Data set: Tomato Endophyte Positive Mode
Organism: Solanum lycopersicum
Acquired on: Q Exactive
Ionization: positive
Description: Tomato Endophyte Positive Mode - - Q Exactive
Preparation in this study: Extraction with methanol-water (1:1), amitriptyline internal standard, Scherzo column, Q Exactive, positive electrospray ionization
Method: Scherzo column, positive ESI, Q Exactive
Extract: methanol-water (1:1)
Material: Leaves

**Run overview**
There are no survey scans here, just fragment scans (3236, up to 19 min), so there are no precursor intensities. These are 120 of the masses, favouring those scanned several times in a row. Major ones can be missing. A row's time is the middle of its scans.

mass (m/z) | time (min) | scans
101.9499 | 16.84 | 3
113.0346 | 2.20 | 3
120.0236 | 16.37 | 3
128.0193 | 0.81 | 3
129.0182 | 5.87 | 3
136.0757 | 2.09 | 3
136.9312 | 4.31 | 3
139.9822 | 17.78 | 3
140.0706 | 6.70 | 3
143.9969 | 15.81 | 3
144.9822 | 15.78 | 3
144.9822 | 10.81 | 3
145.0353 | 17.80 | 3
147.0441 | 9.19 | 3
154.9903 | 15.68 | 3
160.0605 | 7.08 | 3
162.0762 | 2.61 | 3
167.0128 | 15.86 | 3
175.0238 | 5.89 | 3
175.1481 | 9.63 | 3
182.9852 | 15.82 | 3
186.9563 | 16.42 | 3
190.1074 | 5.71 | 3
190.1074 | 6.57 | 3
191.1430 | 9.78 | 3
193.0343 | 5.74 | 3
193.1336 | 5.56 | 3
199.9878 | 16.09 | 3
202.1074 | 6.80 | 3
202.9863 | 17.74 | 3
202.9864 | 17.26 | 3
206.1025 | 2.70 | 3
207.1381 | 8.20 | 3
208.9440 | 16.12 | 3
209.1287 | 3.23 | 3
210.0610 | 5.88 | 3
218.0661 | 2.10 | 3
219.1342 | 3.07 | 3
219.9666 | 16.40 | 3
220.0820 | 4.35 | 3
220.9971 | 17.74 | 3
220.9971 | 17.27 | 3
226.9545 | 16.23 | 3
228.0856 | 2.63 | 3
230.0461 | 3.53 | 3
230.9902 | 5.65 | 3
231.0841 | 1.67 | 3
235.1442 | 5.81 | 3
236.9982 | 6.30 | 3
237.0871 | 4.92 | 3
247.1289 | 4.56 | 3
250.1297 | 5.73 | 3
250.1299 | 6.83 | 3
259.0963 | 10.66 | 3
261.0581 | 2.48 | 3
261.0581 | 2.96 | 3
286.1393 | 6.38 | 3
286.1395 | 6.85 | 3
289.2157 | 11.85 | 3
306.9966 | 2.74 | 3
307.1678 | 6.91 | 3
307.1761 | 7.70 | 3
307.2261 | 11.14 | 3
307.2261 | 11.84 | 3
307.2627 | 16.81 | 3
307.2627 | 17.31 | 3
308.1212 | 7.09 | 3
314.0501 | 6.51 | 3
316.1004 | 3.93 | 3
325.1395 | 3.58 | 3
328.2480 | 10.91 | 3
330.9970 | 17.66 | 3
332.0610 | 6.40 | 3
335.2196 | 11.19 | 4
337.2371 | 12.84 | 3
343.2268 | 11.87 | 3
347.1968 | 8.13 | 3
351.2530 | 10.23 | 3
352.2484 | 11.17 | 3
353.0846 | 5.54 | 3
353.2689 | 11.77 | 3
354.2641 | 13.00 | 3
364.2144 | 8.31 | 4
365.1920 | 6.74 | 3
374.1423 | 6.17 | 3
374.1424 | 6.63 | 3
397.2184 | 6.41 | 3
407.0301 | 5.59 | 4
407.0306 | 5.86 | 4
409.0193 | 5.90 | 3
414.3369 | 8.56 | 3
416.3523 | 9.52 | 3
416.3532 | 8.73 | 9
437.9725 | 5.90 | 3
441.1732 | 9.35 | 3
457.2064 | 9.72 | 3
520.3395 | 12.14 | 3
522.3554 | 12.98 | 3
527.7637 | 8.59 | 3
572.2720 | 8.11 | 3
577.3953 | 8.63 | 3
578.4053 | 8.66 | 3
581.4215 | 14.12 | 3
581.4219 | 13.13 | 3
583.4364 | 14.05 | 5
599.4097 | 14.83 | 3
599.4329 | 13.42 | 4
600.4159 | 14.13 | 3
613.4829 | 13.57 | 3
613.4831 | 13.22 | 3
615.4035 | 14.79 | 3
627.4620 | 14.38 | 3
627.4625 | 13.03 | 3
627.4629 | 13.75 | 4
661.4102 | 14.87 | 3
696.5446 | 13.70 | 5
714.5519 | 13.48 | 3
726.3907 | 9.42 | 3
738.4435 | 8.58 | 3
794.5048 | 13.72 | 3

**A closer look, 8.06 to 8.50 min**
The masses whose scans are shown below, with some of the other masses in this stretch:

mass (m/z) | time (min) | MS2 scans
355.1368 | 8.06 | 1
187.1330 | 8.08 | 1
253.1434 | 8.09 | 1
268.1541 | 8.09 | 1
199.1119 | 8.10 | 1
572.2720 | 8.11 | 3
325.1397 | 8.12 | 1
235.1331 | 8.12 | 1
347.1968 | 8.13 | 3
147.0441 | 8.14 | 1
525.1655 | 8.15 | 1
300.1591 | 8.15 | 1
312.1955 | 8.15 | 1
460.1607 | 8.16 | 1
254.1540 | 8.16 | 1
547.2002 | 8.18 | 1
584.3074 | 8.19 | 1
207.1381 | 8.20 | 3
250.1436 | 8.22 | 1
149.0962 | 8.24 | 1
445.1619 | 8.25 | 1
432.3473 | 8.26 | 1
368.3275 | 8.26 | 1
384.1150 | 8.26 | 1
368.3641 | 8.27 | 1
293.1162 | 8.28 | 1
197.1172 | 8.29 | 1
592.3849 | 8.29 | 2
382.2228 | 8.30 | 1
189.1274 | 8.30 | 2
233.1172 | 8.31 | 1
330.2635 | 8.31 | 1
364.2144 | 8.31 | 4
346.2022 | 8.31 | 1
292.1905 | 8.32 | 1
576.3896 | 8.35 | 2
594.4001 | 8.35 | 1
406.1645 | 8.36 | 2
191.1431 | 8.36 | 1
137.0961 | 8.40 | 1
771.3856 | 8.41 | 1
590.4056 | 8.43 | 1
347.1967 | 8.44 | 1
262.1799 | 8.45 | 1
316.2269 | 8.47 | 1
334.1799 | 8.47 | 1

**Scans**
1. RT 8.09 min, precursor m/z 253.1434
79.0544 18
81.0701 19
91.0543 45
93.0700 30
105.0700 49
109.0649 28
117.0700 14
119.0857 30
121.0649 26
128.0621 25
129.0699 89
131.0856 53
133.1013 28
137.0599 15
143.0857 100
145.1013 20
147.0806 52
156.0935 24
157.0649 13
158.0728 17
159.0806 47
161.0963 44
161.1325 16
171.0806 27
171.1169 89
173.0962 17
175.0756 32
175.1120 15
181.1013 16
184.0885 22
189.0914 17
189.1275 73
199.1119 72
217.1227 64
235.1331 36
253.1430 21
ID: Likely formula C14H20O4 ([M+H]+, ion C14H21O4+). (p = 0.92).
Annotated peaks: m/z 79.0544 C6H7+; m/z 81.0701 C6H9+; m/z 91.0543 C7H7+; m/z 93.0700 C7H9+; m/z 105.0700 C8H9+; m/z 109.0649 C7H9O+; m/z 117.0700 C9H9+; m/z 119.0857 C9H11+; m/z 121.0649 C8H9O+; m/z 128.0621 C10H8+•; m/z 129.0699 C10H9+; m/z 131.0856 C10H11+; m/z 133.1013 C10H13+; m/z 137.0599 C8H9O2+; m/z 143.0857 C11H11+; m/z 145.1013 C11H13+; m/z 147.0806 C10H11O+; m/z 156.0935 C12H12+•; m/z 157.0649 C11H9O+; m/z 158.0728 C11H10O+•; m/z 159.0806 C11H11O+; m/z 161.0963 C11H13O+ (C3H8O3 lost); m/z 161.1325 C12H17+ (C2H4O4 lost); m/z 171.0806 C12H11O+; m/z 171.1169 C13H15+; m/z 173.0962 C12H13O+; m/z 175.0756 C11H11O2+; m/z 175.1120 C12H15O+ (C2H6O3 lost); m/z 181.1013 C14H13+; m/z 184.0885 C13H12O+•; m/z 189.0914 C12H13O2+; m/z 189.1275 C13H17O+ (CH2O2 + H2O lost); m/z 199.1119 C14H15O+ (3 H2O lost); m/z 217.1227 C14H17O2+ (2 H2O lost); m/z 235.1331 C14H19O3+ (H2O lost); m/z 253.1430 C14H21O4+ precursor

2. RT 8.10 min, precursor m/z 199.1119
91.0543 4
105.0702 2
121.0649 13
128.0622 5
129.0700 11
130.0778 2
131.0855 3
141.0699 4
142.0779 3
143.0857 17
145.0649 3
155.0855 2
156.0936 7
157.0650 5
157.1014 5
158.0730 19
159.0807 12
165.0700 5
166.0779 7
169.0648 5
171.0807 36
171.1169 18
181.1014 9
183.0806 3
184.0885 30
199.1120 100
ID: The ion is C14H15O+. (p = 1.00).
Annotated peaks: m/z 91.0543 C7H7+; m/z 105.0702 C8H9+ (C6H6O lost); m/z 121.0649 C8H9O+ (C6H6 lost); m/z 128.0622 C10H8+•; m/z 129.0700 C10H9+ (C4H6O lost); m/z 131.0855 C10H11+ (C4H4O lost); m/z 141.0699 C11H9+ (C3H6O lost); m/z 143.0857 C11H11+ (C3H4O lost); m/z 145.0649 C10H9O+ (C4H6 lost); m/z 155.0855 C12H11+ (C2H4O lost); m/z 156.0936 C12H12+•; m/z 157.0650 C11H9O+ (C3H6 lost); m/z 157.1014 C12H13+ (C2H2O lost); m/z 158.0730 C11H10O+•; m/z 159.0807 C11H11O+ (C3H4 lost); m/z 165.0700 C13H9+; m/z 166.0779 C13H10+•; m/z 169.0648 C12H9O+ (C2H6 lost); m/z 171.0807 C12H11O+ (C2H4 lost); m/z 171.1169 C13H15+ (CO lost); m/z 181.1014 C14H13+ (H2O lost); m/z 183.0806 C13H11O+ (CH4 lost); m/z 184.0885 C13H12O+•; m/z 199.1120 C14H15O+ precursor

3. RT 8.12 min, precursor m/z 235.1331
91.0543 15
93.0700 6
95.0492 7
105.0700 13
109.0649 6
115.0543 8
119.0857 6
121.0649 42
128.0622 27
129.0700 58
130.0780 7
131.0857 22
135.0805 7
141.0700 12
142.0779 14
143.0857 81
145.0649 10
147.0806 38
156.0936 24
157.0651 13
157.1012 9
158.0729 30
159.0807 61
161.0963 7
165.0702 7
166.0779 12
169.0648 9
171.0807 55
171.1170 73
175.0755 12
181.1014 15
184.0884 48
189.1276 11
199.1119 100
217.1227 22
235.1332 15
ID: Appears at about the same time as scan 1, and the two masses fit one molecule, C14H20O4, as [M+H]+ there and [M+H-H2O]+ here. So this ion is probably C14H19O3+.
Annotated peaks: m/z 91.0543 C7H7+; m/z 93.0700 C7H9+; m/z 95.0492 C6H7O+; m/z 105.0700 C8H9+; m/z 109.0649 C7H9O+; m/z 115.0543 C9H7+; m/z 119.0857 C9H11+; m/z 121.0649 C8H9O+; m/z 128.0622 C10H8+•; m/z 129.0700 C10H9+; m/z 131.0857 C10H11+; m/z 135.0805 C9H11O+; m/z 141.0700 C11H9+; m/z 142.0779 C11H10+•; m/z 143.0857 C11H11+ (C3H8O3 lost); m/z 145.0649 C10H9O+ (C4H10O2 lost); m/z 147.0806 C10H11O+ (C4H8O2 lost); m/z 156.0936 C12H12+•; m/z 157.0651 C11H9O+; m/z 157.1012 C12H13+ (C2H6O3 lost); m/z 158.0729 C11H10O+•; m/z 159.0807 C11H11O+ (C3H8O2 lost); m/z 161.0963 C11H13O+ (C3H6O2 lost); m/z 165.0702 C13H9+; m/z 166.0779 C13H10+•; m/z 169.0648 C12H9O+; m/z 171.0807 C12H11O+; m/z 171.1170 C13H15+ (CH2O2 + H2O lost); m/z 175.0755 C11H11O2+ (C3H8O lost); m/z 181.1014 C14H13+ (3 H2O lost); m/z 184.0884 C13H12O+•; m/z 189.1276 C13H17O+ (CH2O2 lost); m/z 199.1119 C14H15O+ (2 H2O lost); m/z 217.1227 C14H17O2+ (H2O lost); m/z 235.1332 C14H19O3+ precursor

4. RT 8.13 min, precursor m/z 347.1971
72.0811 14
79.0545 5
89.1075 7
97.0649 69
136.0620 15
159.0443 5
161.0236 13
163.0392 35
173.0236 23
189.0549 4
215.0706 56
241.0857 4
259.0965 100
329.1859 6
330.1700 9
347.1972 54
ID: Likely formula C19H26N2O4 ([M+H]+, ion C19H27N2O4+). (p = 0.74).
Annotated peaks: m/z 72.0811 C4H10N+; m/z 79.0545 C6H7+; m/z 89.1075 C4H13N2+; m/z 97.0649 C6H9O+; m/z 159.0443 C10H7O2+; m/z 161.0236 C9H5O3+; m/z 163.0392 C9H7O3+; m/z 189.0549 C11H9O3+; m/z 215.0706 C13H11O3+; m/z 259.0965 C15H15O4+ (C4H12N2 lost); m/z 329.1859 C19H25N2O3+ (H2O lost); m/z 330.1700 C19H24NO4+ (NH3 lost); m/z 347.1972 C19H27N2O4+ precursor

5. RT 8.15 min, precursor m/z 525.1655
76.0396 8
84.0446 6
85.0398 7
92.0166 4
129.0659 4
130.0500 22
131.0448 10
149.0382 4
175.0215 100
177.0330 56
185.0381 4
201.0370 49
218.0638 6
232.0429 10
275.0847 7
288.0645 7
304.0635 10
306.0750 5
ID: Small ions: 130.0500 C5H8NO3+, 85.0398 C3H5N2O+, 84.0446 C4H6NO+, 76.0396 C2H6NO2+. No confident formula. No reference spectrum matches.

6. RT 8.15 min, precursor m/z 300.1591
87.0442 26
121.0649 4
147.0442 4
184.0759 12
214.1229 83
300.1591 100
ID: The ion is C18H22NO3+. (p = 0.98).
Annotated peaks: m/z 87.0442 C4H7O2+; m/z 121.0649 C8H9O+; m/z 147.0442 C9H7O2+; m/z 184.0759 C12H10NO+; m/z 214.1229 C14H16NO+ (C4H6O2 lost); m/z 300.1591 C18H22NO3+ precursor

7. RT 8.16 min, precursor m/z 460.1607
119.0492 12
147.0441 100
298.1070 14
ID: The ion is C23H26NO9+. (p = 0.91).
Annotated peaks: m/z 119.0492 C8H7O+; m/z 147.0441 C9H7O2+; m/z 298.1070 C17H16NO4+

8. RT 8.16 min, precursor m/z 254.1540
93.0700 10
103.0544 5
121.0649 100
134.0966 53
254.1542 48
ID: The ion is C17H20NO+. (p = 0.99).
Annotated peaks: m/z 93.0700 C7H9+; m/z 103.0544 C8H7+; m/z 121.0649 C8H9O+; m/z 134.0966 C9H12N+; m/z 254.1542 C17H20NO+ precursor

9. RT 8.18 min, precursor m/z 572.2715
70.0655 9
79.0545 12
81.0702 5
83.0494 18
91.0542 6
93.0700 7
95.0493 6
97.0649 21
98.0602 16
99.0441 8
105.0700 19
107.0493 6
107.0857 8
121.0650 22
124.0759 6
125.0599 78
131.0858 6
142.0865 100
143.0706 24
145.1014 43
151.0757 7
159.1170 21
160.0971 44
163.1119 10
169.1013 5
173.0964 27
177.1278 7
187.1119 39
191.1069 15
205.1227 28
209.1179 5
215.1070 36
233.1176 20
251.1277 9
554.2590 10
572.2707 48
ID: Formula candidates: C27H42NO12+ 0.87. Under C27H42NO12+: fragments: 554.2590 C27H40NO11+, 251.1277 C14H19O4+, 233.1176 C14H17O3+, 215.1070 C14H15O2+, 209.1179 C12H17O3+, 205.1227 C13H17O2+, 191.1069 C12H15O2+, 187.1119 C13H15O+, 177.1278 C12H17O+, 173.0964 C12H13O+, 169.1013 C13H13+, 163.1119 C11H15O+, 160.0971 C7H14NO3+, 159.1170 C12H15+, 151.0757 C9H11O2+, 145.1014 C11H13+, 143.0706 C7H11O3+, 142.0865 C7H12NO2+, 131.0858 C10H11+, 125.0599 C7H9O2+, 124.0759 C7H10NO+, 121.0650 C8H9O+, 107.0857 C8H11+, 107.0493 C7H7O+, 105.0700 C8H9+, 99.0441 C5H7O2+, 98.0602 C5H8NO+, 97.0649 C6H9O+, 95.0493 C6H7O+, 93.0700 C7H9+, 91.0542 C7H7+, 83.0494 C5H7O+, 81.0702 C6H9+, 79.0545 C6H7+, 70.0655 C4H8N+. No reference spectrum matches.

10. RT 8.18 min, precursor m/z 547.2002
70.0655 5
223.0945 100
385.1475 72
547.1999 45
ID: Likely formula C22H36O14 ([M+Na]+, ion C22H36NaO14+). (p = 0.96).
Annotated peaks: m/z 223.0945 C10H16NaO4+; m/z 385.1475 C16H26NaO9+; m/z 547.1999 C22H36NaO14+ precursor

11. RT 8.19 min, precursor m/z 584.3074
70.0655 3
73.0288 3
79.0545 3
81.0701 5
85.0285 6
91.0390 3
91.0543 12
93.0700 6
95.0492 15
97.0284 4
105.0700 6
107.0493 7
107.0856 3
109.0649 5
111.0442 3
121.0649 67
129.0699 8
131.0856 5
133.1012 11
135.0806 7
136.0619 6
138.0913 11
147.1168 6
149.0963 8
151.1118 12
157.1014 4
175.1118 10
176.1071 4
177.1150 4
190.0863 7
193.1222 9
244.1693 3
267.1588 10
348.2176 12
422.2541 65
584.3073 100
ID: Losses from the precursor: C6H10O5 to 422.2541. Formula candidates: C29H46NO11+ 0.72. Under C29H46NO11+: fragments: 422.2541 C23H36NO6+, 348.2176 C20H30NO4+, 267.1588 C15H23O4+, 244.1693 C16H22NO+, 193.1222 C12H17O2+, 190.0863 C11H12NO2+, 176.1071 C11H14NO+, 175.1118 C12H15O+, 157.1014 C12H13+, 151.1118 C10H15O+, 149.0963 C10H13O+, 147.1168 C11H15+, 135.0806 C9H11O+, 133.1012 C10H13+, 131.0856 C10H11+, 129.0699 C10H9+, 121.0649 C8H9O+, 111.0442 C6H7O2+, 109.0649 C7H9O+, 107.0856 C8H11+, 107.0493 C7H7O+, 105.0700 C8H9+, 97.0284 C5H5O2+, 95.0492 C6H7O+, 93.0700 C7H9+, 91.0543 C7H7+, 91.0390 C3H7O3+, 85.0285 C4H5O2+, 81.0701 C6H9+, 79.0545 C6H7+, 73.0288 C3H5O2+. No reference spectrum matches.

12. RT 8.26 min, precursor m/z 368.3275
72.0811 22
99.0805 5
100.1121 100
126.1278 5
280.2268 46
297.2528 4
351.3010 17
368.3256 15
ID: The ion is C21H42N3O2+. (p = 0.96).
Annotated peaks: m/z 72.0811 C4H10N+; m/z 99.0805 C6H11O+; m/z 100.1121 C6H14N+; m/z 126.1278 C8H16N+; m/z 280.2268 C17H30NO2+ (C4H12N2 lost); m/z 297.2528 C17H33N2O2+ (C4H9N lost); m/z 351.3010 C21H39N2O2+ (NH3 lost); m/z 368.3256 C21H42N3O2+ precursor

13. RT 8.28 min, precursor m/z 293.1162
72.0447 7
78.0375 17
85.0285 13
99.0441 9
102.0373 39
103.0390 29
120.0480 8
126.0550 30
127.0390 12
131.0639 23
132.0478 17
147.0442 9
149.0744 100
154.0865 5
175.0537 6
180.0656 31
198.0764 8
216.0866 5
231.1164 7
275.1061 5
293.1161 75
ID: The ion is C11H21N2O5S+. (p = 0.91).
Annotated peaks: m/z 72.0447 C3H6NO+; m/z 78.0375 C2H8NS+; m/z 85.0285 C4H5O2+; m/z 99.0441 C5H7O2+; m/z 102.0373 C4H8NS+; m/z 103.0390 C4H7O3+; m/z 120.0480 C4H10NOS+; m/z 126.0550 C6H8NO2+; m/z 127.0390 C6H7O3+; m/z 131.0639 C5H11N2S+; m/z 132.0478 C5H10NOS+; m/z 147.0442 C9H7O2+; m/z 149.0744 C5H13N2OS+; m/z 154.0865 C8H12NO2+; m/z 175.0537 C6H11N2O2S+; m/z 180.0656 C9H10NO3+; m/z 198.0764 C9H12NO4+; m/z 216.0866 C9H14NO5+ (C2H7NS lost); m/z 231.1164 C10H19N2O2S+ (CH2O3 lost); m/z 275.1061 C11H19N2O4S+ (H2O lost); m/z 293.1161 C11H21N2O5S+ precursor

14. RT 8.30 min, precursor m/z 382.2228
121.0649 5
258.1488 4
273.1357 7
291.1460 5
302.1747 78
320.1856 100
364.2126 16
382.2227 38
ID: Likely formula C20H31NO6 ([M+H]+, ion C20H32NO6+). (p = 0.90).
Annotated peaks: m/z 121.0649 C8H9O+; m/z 302.1747 C18H24NO3+; m/z 320.1856 C18H26NO4+ (C2H6O2 lost); m/z 364.2126 C20H30NO5+ (H2O lost); m/z 382.2227 C20H32NO6+ precursor

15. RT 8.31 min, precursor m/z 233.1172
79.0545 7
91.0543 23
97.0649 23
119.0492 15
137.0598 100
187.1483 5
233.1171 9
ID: The ion is C14H17O3+. (p = 1.00).
Annotated peaks: m/z 79.0545 C6H7+; m/z 91.0543 C7H7+; m/z 97.0649 C6H9O+; m/z 119.0492 C8H7O+; m/z 137.0598 C8H9O2+ (C6H8O lost); m/z 233.1171 C14H17O3+ precursor

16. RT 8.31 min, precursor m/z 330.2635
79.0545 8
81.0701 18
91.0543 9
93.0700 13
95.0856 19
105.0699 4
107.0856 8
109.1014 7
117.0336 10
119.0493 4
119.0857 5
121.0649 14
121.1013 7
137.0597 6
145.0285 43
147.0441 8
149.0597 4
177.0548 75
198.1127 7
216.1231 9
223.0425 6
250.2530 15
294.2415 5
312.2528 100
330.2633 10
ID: Likely formula C18H35NO4 ([M+H]+, ion C18H36NO4+). (p = 0.83).
Annotated peaks: m/z 79.0545 C6H7+; m/z 81.0701 C6H9+; m/z 91.0543 C7H7+; m/z 93.0700 C7H9+; m/z 95.0856 C7H11+; m/z 105.0699 C8H9+; m/z 107.0856 C8H11+; m/z 109.1014 C8H13+; m/z 117.0336 C8H5O+; m/z 119.0493 C8H7O+; m/z 119.0857 C9H11+; m/z 121.0649 C8H9O+; m/z 121.1013 C9H13+; m/z 137.0597 C8H9O2+; m/z 149.0597 C9H9O2+; m/z 216.1231 C10H18NO4+; m/z 250.2530 C17H32N+ (CH4O4 lost); m/z 294.2415 C18H32NO2+ (2 H2O lost); m/z 312.2528 C18H34NO3+ (H2O lost); m/z 330.2633 C18H36NO4+ precursor
Possible structures for C18H35NO4 [M+H]+ (probability): CC1NC(CCCCCCCCCC(O)CC(=O)O)CCC1O, p=0.24; CC(O)C1CCC(CCCCCCCCCC(O)CC(=O)O)N1, p=0.10; none of these, p=0.66

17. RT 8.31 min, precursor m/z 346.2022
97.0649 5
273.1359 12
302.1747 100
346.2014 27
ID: Comes out with scan 14, and the two masses fit one molecule, C20H31NO6, as [M+H]+ there and [M+H-2H2O]+ here. That would make the ion C20H28NO4+.
Annotated peaks: m/z 97.0649 C6H9O+; m/z 273.1359 C16H19NO3+•; m/z 302.1747 C18H24NO3+ (C2H4O lost); m/z 346.2014 C20H28NO4+ precursor

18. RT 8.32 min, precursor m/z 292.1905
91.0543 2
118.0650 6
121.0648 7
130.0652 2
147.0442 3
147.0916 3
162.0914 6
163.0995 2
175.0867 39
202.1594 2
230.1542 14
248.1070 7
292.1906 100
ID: Likely formula C17H25NO3 ([M+H]+, ion C17H26NO3+).

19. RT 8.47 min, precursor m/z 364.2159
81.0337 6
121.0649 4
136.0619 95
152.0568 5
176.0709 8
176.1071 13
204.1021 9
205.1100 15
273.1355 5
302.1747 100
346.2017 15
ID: Small ions: 136.0619 C5H6N5+, 81.0337 C5H5O+. Commonly read as 136.0619 (protonated adenine), though other structures fit. No confident formula. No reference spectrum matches.

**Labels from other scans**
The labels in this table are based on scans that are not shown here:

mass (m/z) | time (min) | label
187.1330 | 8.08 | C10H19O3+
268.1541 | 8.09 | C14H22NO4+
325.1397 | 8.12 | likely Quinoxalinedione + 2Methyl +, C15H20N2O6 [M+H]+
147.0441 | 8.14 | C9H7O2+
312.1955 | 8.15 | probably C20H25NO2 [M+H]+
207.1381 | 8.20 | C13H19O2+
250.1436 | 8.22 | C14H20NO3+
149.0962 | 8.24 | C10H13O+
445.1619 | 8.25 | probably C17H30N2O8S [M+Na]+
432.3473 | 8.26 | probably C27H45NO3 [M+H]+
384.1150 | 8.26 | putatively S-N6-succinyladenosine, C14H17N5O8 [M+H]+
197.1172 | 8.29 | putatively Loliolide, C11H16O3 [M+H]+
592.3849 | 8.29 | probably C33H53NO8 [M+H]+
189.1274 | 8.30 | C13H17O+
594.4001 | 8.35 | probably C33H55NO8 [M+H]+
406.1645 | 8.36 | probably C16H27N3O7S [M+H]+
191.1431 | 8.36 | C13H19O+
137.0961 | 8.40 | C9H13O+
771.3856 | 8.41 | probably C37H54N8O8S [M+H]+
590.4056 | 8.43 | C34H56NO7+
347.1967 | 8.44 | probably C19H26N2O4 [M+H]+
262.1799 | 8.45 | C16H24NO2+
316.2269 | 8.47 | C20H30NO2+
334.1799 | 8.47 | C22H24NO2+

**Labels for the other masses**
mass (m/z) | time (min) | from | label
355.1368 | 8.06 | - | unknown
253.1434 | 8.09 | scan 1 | probably C14H20O4 [M+H]+
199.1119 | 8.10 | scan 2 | C14H15O+
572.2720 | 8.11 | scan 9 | unknown
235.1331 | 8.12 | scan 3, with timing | probably [M+H-H2O]+ of the molecule that gives 253.1434 (C14H20O4)
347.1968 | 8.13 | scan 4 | probably C19H26N2O4 [M+H]+
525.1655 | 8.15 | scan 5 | unknown
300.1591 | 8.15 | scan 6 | C18H22NO3+
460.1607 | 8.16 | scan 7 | C23H26NO9+
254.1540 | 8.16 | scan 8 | C17H20NO+
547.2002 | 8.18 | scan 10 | probably C22H36O14 [M+Na]+
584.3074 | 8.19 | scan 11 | unknown
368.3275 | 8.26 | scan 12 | C21H42N3O2+
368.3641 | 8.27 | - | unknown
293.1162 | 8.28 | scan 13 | C11H21N2O5S+
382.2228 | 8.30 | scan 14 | probably C20H31NO6 [M+H]+
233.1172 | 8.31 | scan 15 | C14H17O3+
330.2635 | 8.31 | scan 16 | probably C18H35NO4 [M+H]+
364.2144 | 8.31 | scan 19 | unknown
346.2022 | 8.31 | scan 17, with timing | probably [M+H-2H2O]+ of the molecule that gives 382.2228 (C20H31NO6)
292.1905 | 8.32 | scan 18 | probably C17H25NO3 [M+H]+
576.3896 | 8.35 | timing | probably [M+H-H2O]+ of the molecule that gives 594.4001 (C33H55NO8)

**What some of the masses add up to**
- At 8.09 min, 2 masses probably come from one molecule, C14H20O4: 253.1434 [M+H]+ and 235.1331 [M+H-H2O]+.
- At 8.30 min, 2 masses probably come from one molecule, C20H31NO6: 382.2228 [M+H]+ and 346.2022 [M+H-2H2O]+.
- At 8.35 min, 2 masses probably come from one molecule, C33H55NO8: 594.4001 [M+H]+ and 576.3896 [M+H-H2O]+.